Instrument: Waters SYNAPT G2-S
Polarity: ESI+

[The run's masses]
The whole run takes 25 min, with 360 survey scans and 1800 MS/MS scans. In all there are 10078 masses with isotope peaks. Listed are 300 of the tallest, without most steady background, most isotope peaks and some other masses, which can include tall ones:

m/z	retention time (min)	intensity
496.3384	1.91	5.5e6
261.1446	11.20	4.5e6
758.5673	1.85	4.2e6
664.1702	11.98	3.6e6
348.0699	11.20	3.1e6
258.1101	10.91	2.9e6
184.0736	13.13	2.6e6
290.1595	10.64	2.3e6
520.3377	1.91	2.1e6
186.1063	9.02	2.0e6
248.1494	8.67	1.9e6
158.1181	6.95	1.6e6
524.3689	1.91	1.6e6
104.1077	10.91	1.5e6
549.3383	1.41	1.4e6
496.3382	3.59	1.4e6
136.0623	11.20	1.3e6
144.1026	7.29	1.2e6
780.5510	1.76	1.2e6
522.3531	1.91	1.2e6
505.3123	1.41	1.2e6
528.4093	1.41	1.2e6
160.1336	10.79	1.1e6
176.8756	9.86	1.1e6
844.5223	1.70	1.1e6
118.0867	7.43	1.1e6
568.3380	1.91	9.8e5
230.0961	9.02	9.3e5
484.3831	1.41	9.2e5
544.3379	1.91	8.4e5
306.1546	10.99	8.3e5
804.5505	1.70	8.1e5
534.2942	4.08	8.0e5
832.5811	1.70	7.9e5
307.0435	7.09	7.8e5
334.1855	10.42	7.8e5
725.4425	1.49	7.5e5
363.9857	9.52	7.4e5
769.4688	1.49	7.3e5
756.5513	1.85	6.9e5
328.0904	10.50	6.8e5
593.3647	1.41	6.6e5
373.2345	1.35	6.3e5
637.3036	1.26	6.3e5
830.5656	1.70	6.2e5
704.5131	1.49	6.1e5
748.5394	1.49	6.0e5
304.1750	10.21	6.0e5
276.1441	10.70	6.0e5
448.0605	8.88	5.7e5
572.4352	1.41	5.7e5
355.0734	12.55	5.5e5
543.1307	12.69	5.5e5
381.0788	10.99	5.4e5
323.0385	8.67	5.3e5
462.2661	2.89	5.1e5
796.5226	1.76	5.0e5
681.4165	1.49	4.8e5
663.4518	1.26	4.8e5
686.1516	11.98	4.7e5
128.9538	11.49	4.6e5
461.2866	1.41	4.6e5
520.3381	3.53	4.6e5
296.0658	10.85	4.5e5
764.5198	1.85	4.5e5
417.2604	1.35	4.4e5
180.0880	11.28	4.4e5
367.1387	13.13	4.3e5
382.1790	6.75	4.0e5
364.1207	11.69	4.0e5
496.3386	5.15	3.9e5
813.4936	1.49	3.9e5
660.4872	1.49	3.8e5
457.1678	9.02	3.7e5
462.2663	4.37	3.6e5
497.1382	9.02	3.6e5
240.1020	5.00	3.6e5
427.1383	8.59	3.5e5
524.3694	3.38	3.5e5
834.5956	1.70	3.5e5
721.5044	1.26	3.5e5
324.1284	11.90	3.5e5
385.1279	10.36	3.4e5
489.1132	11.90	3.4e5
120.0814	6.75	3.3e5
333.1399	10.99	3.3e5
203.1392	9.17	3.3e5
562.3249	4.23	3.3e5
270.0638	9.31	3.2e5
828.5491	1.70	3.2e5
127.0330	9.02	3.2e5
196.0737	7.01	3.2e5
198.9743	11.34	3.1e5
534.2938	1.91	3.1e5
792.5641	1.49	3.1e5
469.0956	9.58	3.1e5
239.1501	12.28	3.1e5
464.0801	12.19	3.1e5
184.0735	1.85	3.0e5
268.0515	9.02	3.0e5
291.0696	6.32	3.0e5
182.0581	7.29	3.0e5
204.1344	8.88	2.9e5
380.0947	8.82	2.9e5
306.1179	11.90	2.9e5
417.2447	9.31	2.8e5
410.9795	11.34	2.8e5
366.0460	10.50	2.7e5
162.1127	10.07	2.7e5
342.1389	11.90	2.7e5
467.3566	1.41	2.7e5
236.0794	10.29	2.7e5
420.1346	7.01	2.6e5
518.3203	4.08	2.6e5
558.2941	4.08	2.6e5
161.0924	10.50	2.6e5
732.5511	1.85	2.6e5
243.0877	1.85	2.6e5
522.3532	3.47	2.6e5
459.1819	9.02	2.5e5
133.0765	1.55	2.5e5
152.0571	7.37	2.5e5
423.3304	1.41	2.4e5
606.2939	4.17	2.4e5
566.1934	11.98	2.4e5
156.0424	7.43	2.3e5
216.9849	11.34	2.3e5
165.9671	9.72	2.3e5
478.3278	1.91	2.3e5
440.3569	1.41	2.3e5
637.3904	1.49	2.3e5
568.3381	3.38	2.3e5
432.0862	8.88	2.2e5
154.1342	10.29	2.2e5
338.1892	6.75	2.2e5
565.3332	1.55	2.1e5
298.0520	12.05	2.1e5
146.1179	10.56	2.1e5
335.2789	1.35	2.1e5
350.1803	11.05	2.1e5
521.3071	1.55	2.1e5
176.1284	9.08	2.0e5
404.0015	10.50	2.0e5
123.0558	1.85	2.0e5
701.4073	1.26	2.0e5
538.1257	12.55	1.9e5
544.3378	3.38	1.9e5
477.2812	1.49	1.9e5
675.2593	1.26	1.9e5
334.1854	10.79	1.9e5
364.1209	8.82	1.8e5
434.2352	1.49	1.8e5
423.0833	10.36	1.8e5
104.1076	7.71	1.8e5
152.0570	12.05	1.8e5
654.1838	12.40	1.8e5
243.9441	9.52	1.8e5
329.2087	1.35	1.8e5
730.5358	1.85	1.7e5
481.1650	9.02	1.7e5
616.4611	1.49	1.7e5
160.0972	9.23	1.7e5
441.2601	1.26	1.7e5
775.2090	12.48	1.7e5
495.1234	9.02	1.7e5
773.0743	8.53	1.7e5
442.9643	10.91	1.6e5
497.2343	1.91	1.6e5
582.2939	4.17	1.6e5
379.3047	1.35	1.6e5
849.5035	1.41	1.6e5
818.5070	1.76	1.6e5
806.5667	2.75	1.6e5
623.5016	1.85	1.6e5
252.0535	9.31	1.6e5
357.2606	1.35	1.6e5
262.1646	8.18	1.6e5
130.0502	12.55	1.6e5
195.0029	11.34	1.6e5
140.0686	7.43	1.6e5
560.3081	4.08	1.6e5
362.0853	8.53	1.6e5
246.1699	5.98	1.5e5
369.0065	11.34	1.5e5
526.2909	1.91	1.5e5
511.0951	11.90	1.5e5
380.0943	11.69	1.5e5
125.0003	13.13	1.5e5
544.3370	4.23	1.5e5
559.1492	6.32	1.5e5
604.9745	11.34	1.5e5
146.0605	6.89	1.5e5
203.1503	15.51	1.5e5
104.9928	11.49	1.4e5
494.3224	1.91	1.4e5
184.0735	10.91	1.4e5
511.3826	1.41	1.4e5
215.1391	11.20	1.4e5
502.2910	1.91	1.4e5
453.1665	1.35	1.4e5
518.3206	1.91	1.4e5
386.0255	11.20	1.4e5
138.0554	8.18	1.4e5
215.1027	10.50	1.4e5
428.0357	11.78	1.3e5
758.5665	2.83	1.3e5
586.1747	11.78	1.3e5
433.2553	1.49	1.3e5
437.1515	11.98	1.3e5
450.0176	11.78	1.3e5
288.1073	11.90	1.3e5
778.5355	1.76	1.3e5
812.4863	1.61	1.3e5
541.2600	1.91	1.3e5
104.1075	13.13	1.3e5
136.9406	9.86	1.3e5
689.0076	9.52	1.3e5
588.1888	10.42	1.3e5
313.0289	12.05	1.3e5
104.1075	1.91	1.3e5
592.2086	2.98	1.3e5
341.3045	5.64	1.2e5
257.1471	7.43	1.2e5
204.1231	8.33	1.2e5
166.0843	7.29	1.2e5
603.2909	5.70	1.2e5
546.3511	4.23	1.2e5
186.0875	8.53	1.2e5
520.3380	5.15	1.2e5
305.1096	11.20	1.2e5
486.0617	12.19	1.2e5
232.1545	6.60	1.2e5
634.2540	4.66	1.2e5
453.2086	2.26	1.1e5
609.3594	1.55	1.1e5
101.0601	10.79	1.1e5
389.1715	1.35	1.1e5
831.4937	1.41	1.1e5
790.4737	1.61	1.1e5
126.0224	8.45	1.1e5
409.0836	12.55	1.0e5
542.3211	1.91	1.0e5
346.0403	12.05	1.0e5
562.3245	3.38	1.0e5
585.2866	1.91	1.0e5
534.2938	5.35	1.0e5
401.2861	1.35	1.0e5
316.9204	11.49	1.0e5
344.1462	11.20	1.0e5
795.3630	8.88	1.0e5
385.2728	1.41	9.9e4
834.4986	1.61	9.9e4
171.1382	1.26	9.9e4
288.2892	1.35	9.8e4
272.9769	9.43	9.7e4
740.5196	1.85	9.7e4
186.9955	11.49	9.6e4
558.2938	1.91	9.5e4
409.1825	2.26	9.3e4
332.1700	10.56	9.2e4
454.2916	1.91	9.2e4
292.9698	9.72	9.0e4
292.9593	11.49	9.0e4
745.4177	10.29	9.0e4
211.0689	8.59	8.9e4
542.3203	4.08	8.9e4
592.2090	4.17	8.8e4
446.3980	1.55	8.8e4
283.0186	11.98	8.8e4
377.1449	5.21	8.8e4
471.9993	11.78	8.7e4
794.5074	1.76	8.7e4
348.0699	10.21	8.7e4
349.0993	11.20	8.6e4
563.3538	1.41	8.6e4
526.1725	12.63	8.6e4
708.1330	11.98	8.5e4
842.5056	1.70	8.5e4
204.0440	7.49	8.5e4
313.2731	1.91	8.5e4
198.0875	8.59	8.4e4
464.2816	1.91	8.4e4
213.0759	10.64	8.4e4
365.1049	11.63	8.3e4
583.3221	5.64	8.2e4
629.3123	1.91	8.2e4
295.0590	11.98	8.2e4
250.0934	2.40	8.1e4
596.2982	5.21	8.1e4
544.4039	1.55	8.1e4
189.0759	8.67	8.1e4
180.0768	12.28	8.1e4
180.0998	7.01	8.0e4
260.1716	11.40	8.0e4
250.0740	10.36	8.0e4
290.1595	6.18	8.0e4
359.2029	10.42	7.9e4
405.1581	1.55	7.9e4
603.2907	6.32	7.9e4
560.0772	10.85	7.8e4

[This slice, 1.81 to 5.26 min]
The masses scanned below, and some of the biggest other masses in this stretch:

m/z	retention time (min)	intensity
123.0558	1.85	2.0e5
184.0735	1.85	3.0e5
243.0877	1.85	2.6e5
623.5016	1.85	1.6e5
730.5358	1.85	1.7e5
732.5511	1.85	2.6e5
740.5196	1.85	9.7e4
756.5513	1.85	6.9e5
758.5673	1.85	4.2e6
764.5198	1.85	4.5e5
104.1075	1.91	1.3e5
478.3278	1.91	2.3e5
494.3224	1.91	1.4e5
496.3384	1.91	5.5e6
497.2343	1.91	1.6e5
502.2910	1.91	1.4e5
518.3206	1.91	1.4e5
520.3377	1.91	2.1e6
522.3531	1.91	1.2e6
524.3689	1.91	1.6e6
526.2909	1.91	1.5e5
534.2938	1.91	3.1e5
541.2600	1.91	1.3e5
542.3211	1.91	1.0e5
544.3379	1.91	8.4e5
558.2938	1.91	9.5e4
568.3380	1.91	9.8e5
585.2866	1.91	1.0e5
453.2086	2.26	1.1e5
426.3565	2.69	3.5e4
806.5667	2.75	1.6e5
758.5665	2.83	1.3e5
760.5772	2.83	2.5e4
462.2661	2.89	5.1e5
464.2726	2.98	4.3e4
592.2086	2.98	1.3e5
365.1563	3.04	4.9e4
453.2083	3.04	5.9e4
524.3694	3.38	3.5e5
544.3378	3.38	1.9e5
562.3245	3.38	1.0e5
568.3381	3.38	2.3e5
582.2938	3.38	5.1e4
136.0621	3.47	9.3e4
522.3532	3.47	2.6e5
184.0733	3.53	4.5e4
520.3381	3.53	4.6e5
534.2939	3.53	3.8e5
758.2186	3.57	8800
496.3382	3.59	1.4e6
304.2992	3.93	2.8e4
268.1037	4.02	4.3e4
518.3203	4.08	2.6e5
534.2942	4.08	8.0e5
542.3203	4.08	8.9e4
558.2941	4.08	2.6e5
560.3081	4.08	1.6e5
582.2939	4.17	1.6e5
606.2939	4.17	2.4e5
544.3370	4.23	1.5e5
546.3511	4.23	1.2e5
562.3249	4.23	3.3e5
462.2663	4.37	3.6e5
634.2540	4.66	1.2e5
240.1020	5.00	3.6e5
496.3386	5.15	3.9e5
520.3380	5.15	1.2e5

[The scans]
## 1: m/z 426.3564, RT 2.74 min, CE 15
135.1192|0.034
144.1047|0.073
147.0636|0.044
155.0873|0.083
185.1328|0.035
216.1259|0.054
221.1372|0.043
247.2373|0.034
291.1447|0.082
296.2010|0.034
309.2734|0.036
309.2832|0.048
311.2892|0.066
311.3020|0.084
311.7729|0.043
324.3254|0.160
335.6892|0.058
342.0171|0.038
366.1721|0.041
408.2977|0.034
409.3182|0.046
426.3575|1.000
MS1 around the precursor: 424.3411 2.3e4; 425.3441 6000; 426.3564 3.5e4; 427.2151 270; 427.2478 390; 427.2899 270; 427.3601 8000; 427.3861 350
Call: Tentative composition C25H48NO4+.

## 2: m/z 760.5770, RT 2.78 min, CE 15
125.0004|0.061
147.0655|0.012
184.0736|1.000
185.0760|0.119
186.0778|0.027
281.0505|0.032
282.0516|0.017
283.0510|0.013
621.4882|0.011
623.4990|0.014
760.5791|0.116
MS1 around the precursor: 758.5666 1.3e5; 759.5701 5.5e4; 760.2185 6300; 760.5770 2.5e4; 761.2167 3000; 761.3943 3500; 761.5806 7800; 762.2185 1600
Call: Likely the lipid PC 34:2 (C42H80NO8P, [M+H]+). What was isolated is the M+2 isotope of that ion. (p = 0.79)

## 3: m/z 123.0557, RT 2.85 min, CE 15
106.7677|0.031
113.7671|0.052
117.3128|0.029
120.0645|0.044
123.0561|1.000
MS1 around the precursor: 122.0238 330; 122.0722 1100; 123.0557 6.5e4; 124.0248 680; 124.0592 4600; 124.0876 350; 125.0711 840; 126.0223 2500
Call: Tentative composition C6H7N2O+. This scan alone may not settle the call.

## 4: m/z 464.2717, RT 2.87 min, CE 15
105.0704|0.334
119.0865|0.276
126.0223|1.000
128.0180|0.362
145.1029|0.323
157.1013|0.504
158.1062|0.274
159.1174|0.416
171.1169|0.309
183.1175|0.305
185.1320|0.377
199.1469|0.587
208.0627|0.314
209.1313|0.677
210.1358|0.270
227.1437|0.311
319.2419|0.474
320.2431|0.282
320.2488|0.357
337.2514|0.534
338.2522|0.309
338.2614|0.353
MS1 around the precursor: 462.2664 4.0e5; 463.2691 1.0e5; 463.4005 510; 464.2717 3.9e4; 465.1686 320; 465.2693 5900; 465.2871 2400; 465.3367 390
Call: Ion C28H38N3OS+, likely [M+H]+ of C28H37N3OS; structure open. (p = 0.75).
Peak assignments:
  105.0704: C8H9+
  119.0865: C9H11+
  157.1013: C12H13+
  159.1174: C12H15+
  171.1169: C13H15+
  183.1175: C14H15+
  185.1320: C14H17+
  208.0627: C13H8N2O+•
  227.1437: C16H19O+
  319.2419: C24H31+
  320.2431: C20H34NS+
  337.2514: C22H31N3+•
Chance of each structure for C28H37N3OS [M+H]+:
  Cc1csc(C2=C(O)CN(CC3(C)CCCC4(C)c5ccc(C(C)C)cc5CCC34)C2=N)n1 0.40
  Cc1csc(C2=C(N)N(CC3(C)CCCC4(C)c5ccc(C(C)C)cc5CCC34)CC2=O)n1 0.07
  something else 0.53

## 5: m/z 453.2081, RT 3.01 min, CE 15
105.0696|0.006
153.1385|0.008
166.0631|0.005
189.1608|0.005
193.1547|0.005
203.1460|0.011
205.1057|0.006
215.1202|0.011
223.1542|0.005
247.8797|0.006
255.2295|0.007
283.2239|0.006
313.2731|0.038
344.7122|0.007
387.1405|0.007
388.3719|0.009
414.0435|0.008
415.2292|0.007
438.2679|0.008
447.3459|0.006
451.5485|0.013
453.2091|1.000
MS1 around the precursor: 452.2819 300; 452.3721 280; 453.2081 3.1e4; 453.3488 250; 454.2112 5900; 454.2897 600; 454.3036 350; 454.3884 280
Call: Fragments with one fitting formula: 153.1385 C9H17N2+, 105.0696 C8H9+.

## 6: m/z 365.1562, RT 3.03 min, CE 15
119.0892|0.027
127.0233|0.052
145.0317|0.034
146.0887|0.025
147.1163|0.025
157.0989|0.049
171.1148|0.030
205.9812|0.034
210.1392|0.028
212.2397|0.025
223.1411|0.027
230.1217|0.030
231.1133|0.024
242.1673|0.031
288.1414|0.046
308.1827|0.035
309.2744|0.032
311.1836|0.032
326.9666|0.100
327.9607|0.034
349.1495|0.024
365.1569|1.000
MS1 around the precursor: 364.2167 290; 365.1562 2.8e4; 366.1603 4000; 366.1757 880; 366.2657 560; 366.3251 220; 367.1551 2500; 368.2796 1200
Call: Tentative composition C17H26NaO7+.

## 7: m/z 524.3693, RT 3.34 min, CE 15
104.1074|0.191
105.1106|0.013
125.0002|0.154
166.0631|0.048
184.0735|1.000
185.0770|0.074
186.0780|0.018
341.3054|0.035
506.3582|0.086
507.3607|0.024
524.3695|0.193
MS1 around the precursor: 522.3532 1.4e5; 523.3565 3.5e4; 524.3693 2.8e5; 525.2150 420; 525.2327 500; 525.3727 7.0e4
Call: lysophosphatidylcholine; LPC 18:0; C26H54NO7P; [M+H]+.
Peak assignments:
  104.1074: C5H14NO+
  125.0002: C2H6O4P+
  166.0631: C5H13NO3P+
  184.0735: C5H15NO4P+
  524.3695: precursor

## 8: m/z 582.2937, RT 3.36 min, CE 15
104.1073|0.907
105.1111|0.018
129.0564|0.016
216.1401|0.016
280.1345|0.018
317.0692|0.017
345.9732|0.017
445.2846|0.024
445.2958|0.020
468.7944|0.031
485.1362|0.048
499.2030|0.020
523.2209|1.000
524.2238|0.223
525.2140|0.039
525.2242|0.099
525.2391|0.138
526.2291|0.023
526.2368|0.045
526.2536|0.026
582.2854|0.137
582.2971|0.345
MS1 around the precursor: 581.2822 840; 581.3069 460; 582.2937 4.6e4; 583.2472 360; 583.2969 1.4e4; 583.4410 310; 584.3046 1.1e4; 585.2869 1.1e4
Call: Tentative composition C28H50KNO7P+. (p = 0.58).
Peak assignments:
  104.1073: C5H14NO+
  523.2209: C25H41KO7P+ loss of C3H9N
  525.2391: C25H43KO7P+ loss of C3H7N
  526.2368: C24H42KNO7P+ loss of C4H8
  582.2971: precursor

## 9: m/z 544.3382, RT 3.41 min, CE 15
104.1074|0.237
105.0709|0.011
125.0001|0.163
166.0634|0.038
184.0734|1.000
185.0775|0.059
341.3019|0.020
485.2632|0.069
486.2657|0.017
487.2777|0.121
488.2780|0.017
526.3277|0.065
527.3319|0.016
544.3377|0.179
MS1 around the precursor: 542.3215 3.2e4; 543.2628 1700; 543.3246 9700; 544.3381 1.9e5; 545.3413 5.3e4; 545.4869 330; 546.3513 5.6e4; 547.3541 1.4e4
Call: Lipid LPC 20:4 (C28H50NO7P, [M+H]+); chains and positions are not fixed. (p = 0.90).
Peak assignments:
  104.1074: C5H14NO+
  125.0001: C2H6O4P+
  184.0734: C5H15NO4P+
  544.3377: precursor

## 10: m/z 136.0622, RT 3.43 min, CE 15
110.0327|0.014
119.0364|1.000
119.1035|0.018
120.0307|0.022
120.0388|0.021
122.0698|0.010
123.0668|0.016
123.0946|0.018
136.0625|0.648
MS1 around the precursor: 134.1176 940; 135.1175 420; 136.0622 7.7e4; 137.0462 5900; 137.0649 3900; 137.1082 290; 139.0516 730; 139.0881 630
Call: The ion is C5H6N5+. This scan alone may not settle the call. (p = 0.93).
Peak assignments:
  119.0364: C5H3N4+ loss of NH3
  136.0625: precursor

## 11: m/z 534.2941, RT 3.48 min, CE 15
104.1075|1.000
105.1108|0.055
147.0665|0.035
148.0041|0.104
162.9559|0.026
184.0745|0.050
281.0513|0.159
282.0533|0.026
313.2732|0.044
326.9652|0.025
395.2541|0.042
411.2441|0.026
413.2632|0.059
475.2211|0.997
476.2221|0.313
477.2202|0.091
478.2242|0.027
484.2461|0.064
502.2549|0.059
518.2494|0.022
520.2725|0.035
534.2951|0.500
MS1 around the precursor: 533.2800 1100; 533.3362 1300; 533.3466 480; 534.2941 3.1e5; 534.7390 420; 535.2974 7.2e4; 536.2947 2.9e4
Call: Likely the lipid LPC 16:0 (C24H50NO7P, [M+K]+). (p = 0.83).
Peak assignments:
  104.1075: C5H14NO+
  313.2732: C19H37O3+
  475.2211: C21H41KO7P+ loss of C3H9N
  534.2951: precursor

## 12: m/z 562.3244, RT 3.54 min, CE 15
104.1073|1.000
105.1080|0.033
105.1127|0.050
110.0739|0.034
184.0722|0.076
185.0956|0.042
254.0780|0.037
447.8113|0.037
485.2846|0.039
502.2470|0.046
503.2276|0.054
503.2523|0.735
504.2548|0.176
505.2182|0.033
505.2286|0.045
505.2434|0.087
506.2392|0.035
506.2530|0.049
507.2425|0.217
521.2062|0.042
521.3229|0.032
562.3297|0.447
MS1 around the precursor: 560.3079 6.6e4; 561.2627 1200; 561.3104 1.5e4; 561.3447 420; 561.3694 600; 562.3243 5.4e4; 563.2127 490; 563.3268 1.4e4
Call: This mass peaks at the same time as that of scan 7, and the two masses fit one molecule, C26H54NO7P, as [M+H]+ there and [M+K]+ here. A weak lead: LPC 18:0, C26H54NO7P, [M+K]+. This scan alone may not settle the call. (p = 0.69).
Peak assignments:
  104.1073: C5H14NO+
  503.2523: C23H45KO7P+ loss of C3H9N
  562.3297: precursor

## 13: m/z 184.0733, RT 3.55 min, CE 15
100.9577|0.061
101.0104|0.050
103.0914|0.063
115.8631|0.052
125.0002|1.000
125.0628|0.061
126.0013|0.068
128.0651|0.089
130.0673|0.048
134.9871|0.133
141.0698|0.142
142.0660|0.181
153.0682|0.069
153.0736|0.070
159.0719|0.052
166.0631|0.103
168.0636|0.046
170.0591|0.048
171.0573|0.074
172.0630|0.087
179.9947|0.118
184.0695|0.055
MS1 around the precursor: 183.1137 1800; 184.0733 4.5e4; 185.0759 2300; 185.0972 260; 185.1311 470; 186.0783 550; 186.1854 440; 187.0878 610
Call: Tentative composition C5H15NO4P+. Possibly formed in the source. (p = 0.68).
Peak assignments:
  125.0002: C2H6O4P+ loss of C3H9N
  166.0631: C5H13NO3P+ loss of H2O

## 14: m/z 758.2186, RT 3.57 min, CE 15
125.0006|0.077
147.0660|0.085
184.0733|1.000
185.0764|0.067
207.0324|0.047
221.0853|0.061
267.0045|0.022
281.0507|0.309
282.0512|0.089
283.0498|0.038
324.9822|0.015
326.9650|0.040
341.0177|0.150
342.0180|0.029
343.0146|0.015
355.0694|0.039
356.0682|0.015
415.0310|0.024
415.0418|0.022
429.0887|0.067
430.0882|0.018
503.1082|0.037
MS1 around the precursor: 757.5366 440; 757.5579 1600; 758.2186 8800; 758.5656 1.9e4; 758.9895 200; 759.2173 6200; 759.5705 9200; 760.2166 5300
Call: Reads as siloxane background ion. This scan alone may not settle the call. (p = 0.93) The spectrum may be mixed.

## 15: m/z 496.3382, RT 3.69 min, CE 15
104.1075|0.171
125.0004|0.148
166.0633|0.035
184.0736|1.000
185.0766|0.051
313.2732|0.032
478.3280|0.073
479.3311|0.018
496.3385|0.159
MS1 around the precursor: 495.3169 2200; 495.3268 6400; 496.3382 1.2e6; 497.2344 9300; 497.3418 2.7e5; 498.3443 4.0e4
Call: This mass peaks at the same time as that of scan 11, and together they fit one molecule, C24H50NO7P, as [M+K]+ there and [M+H]+ here. Lipid: LPC 16:0 (C24H50NO7P, [M+H]+).
Peak assignments:
  104.1075: C5H14NO+
  125.0004: C2H6O4P+
  184.0736: C5H15NO4P+
  478.3280: C24H49NO6P+ loss of H2O
  496.3385: precursor

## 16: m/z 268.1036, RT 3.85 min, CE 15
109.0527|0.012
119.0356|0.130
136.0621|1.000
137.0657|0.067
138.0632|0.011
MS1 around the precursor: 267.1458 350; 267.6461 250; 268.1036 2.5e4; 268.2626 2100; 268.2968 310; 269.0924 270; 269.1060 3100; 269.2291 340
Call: Tentatively Adenosine, Nc1ncnc2c1ncn2C1OC(CO)C(O)C1O (C10H13N5O4, [M+H]+). (p = 0.56).
Peak assignments:
  119.0356: C5H3N4+
  136.0621: C5H6N5+
Chance of each structure for C10H13N5O4 [M+H]+:
  Adenosine, Nc1ncnc2c1ncn2C1OC(CO)C(O)C1O 0.56
  something else 0.44

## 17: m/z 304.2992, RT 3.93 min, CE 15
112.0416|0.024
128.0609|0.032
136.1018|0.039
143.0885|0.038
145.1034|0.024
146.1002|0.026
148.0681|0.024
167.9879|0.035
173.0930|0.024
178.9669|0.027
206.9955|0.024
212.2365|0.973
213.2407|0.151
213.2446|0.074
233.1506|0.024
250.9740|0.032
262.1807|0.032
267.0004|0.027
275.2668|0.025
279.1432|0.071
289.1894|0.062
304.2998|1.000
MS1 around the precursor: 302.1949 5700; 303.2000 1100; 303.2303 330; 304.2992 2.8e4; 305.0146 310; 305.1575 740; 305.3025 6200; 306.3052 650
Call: The ion is C21H38N+.

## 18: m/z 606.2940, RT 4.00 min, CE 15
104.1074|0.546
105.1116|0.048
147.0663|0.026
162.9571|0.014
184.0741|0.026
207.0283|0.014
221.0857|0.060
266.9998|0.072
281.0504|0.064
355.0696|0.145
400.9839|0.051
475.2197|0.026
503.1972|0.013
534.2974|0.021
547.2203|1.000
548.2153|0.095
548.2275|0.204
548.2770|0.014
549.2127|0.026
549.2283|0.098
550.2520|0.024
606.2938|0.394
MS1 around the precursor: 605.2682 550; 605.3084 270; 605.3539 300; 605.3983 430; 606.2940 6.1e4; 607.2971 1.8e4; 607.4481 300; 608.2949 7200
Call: The ion is C30H50KNO7P+. Another ion of the same compound would help confirm this.

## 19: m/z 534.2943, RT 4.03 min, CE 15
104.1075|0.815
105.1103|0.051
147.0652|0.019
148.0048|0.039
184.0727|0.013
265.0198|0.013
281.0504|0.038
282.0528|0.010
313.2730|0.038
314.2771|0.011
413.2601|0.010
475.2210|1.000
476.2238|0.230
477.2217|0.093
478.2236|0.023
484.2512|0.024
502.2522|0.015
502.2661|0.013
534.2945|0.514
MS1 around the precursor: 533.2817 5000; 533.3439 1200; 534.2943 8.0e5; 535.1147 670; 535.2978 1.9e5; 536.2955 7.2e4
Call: Likely the lipid LPC 16:0 (C24H50NO7P, [M+K]+). (p = 0.83).
Peak assignments:
  104.1075: C5H14NO+
  475.2210: C21H41KO7P+ loss of C3H9N
  534.2945: precursor

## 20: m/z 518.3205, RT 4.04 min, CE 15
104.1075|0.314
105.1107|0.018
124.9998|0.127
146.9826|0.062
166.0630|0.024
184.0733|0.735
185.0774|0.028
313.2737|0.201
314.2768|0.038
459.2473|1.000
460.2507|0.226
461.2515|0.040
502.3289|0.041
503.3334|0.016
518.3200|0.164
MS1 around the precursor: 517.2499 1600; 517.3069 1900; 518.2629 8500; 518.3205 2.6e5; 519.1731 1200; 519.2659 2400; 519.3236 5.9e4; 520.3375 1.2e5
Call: Comes out with scan 19, and the two masses fit one molecule, C24H50NO7P, as [M+K]+ there and [M+Na]+ here. A weak lead: LPC 16:0, C24H50NO7P, [M+Na]+. (p = 0.56).
Peak assignments:
  104.1075: C5H14NO+
  146.9826: C2H5NaO4P+
  313.2737: C19H37O3+
  459.2473: C21H41NaO7P+ loss of C3H9N
  518.3200: precursor

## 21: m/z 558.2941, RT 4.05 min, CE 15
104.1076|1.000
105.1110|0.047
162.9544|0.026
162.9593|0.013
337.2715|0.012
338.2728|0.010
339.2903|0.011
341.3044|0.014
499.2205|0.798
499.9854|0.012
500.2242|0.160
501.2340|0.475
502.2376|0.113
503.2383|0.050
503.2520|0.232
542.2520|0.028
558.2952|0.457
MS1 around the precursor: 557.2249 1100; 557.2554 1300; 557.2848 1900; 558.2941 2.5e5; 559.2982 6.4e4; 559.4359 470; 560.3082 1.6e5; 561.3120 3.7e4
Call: Tentative composition C26H50KNO7P+. Another ion of the same compound would help confirm this.

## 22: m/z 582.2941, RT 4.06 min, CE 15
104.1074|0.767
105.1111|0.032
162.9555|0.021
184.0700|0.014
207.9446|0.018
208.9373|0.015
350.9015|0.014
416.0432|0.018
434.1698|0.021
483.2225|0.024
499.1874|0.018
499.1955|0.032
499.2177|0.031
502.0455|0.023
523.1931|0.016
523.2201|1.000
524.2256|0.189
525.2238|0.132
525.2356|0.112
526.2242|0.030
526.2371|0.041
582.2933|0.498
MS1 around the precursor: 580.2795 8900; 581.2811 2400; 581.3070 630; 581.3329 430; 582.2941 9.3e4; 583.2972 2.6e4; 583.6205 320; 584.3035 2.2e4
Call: Tentative composition C28H50KNO7P+. Another ion of the same compound would help confirm this.

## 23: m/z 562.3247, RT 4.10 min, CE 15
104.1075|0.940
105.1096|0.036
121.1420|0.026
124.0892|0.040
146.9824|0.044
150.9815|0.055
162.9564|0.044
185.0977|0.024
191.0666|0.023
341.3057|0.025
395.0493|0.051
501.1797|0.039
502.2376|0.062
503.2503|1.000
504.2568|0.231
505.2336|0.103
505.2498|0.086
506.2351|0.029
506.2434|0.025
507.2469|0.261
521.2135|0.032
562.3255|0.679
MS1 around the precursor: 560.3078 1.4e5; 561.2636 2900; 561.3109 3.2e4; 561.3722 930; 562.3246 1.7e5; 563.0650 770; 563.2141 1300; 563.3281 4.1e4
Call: Tentative composition C26H54KNO7P+. This scan alone may not settle the call.

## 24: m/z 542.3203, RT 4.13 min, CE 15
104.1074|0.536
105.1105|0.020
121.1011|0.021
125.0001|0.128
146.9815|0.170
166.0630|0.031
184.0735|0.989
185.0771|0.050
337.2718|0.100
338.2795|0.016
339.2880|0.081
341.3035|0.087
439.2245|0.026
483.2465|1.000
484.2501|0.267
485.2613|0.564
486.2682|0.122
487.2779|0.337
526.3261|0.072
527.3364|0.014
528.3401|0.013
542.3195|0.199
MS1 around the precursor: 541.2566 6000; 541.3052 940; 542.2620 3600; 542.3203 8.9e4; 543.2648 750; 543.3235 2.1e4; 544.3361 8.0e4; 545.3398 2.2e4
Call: The ion is C26H50NNaO7P+.

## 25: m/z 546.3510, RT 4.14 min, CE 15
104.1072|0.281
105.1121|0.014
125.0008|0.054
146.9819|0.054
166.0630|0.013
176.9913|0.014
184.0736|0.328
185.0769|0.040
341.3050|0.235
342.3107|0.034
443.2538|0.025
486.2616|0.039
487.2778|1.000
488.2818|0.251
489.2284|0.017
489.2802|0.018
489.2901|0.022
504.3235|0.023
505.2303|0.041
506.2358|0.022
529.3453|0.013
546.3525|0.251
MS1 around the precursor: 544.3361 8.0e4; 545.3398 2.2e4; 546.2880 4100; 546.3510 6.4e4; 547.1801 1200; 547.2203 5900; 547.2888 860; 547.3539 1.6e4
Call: The ion is C28H53NO7P+. This scan alone may not settle the call.

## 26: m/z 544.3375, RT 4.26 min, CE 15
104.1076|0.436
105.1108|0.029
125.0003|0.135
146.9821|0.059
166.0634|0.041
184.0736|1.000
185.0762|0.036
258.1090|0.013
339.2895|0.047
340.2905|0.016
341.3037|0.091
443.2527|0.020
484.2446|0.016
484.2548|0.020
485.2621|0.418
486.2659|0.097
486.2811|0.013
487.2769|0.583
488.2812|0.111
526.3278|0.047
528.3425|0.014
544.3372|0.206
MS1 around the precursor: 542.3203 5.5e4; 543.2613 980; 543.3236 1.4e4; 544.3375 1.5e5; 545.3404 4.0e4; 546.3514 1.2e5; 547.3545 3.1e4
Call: Tentative composition C28H51NO7P+. The call may need more than this one scan. (p = 0.64).
Peak assignments:
  104.1076: C5H14NO+
  125.0003: C2H6O4P+
  166.0634: C5H13NO3P+
  184.0736: C5H15NO4P+
  339.2895: C21H39O3+
  544.3372: precursor

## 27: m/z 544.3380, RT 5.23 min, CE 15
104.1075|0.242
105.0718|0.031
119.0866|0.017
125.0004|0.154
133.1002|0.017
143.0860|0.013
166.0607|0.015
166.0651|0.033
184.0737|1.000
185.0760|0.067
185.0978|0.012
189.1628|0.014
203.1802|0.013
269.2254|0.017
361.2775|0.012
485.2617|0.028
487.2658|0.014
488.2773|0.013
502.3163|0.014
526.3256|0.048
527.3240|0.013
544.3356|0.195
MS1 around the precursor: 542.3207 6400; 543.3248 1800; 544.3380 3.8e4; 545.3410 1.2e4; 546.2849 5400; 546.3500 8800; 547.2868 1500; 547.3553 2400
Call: Likely the lipid LPC 20:4 (C28H50NO7P, [M+H]+). (p = 0.89).
Peak assignments:
  104.1075: C5H14NO+
  125.0004: C2H6O4P+
  184.0737: C5H15NO4P+
  544.3356: precursor

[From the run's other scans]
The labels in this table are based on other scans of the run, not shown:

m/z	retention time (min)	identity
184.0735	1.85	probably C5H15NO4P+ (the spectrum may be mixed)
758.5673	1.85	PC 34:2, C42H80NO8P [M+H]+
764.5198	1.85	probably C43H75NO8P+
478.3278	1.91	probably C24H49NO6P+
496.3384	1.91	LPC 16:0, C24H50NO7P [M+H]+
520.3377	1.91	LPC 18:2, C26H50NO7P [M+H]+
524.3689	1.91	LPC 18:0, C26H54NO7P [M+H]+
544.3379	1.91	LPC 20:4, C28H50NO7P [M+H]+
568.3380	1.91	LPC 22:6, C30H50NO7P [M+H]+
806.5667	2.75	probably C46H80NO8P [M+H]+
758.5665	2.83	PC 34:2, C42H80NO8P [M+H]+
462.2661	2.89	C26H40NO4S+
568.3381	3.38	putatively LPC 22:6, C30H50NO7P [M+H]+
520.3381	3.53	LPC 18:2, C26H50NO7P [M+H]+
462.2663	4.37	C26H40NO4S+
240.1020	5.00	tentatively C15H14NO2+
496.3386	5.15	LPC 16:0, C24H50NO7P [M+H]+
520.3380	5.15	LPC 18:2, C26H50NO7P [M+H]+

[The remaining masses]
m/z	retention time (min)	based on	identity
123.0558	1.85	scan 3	tentatively C6H7N2O+
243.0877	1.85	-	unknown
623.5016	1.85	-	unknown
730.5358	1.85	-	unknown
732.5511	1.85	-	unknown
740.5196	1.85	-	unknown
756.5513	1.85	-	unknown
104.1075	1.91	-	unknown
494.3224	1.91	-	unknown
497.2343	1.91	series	probably a PEG-type polymer or detergent, in a series with steps of C2H4O
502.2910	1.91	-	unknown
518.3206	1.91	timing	probably [M+Na]+ of the molecule that gives 496.3384 (LPC 16:0)
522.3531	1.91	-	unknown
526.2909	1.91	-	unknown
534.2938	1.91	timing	probably [M+K]+ of the molecule that gives 496.3384 (LPC 16:0)
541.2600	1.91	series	probably a PEG-type polymer or detergent, in a series with steps of C2H4O
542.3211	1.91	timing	probably [M+Na]+ of the molecule that gives 520.3377 (LPC 18:2)
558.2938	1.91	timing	probably [M+K]+ of the molecule that gives 520.3377 (LPC 18:2)
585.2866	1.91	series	probably a PEG-type polymer or detergent, in a series with steps of C2H4O
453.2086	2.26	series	probably a PEG-type polymer or detergent, in a series with steps of C2H4O
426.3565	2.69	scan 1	tentatively C25H48NO4+
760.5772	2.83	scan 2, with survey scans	probably an isotope peak of 758.5665
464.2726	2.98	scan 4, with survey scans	probably an isotope peak of 462.2661, and not the ion that its scan alone suggests
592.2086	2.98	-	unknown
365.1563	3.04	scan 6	tentatively C17H26NaO7+, in a PEG-type series, so probably a contaminant
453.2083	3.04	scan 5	unknown
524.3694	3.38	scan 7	LPC 18:0, C26H54NO7P [M+H]+
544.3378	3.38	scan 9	LPC 20:4, C28H50NO7P [M+H]+
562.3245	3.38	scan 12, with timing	probably [M+K]+ of the molecule that gives 524.3694 (LPC 18:0)
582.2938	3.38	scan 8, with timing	probably [M+K]+ of the molecule that gives 544.3378 (LPC 20:4)
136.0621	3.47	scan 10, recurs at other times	probably C5H6N5+ (perhaps background, or a peak's tail)
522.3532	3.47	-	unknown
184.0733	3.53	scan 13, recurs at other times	tentatively C5H15NO4P+ (perhaps background, or a peak's tail)
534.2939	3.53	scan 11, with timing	probably [M+K]+ of the molecule that gives 496.3382 (LPC 16:0)
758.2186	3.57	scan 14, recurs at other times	probably a siloxane background ion (perhaps background, or a peak's tail)
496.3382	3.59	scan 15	LPC 16:0, C24H50NO7P [M+H]+
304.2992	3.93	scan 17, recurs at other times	probably C21H38N+ (perhaps background, or a peak's tail)
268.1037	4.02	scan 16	tentatively Adenosine, C10H13N5O4 [M+H]+
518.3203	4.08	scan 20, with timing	probably [M+Na]+ of the molecule that gives 534.2942 (likely LPC 16:0)
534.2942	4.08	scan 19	likely LPC 16:0, C24H50NO7P [M+K]+
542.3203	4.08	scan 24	probably C26H50NNaO7P+
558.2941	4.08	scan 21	tentatively C26H50KNO7P+
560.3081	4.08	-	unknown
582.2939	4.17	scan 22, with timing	probably [M+K]+ of the molecule that gives 544.3370 (likely LPC 20:4)
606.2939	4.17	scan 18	probably C30H50KNO7P+
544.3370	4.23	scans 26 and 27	likely LPC 20:4, C28H50NO7P [M+H]+
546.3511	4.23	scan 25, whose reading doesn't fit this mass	unknown
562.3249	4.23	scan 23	tentatively C26H54KNO7P+
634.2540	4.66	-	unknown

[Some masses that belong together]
- At 1.91 min, 3 masses probably come from one molecule, LPC 16:0 (C24H50NO7P): 496.3384 [M+H]+, 518.3206 [M+Na]+ and 534.2938 [M+K]+.
- At 1.91 min, 3 masses probably come from one molecule, LPC 18:2 (C26H50NO7P): 520.3377 [M+H]+, 542.3211 [M+Na]+ and 558.2938 [M+K]+.
- At 3.38 min, 2 masses probably come from one molecule, LPC 18:0 (C26H54NO7P): 524.3694 [M+H]+ and 562.3245 [M+K]+.
- At 3.38 min, 2 masses probably come from one molecule, LPC 20:4 (C28H50NO7P): 544.3378 [M+H]+ and 582.2938 [M+K]+.
- At 3.59 min, 2 masses probably come from one molecule, LPC 16:0 (C24H50NO7P): 496.3382 [M+H]+ and 534.2939 [M+K]+.
- At 4.08 min, 2 masses probably come from one molecule, likely LPC 16:0 (C24H50NO7P): 534.2942 [M+K]+ and 518.3203 [M+Na]+.
- At 4.23 min, 2 masses probably come from one molecule, likely LPC 20:4 (C28H50NO7P): 544.3370 [M+H]+ and 582.2939 [M+K]+.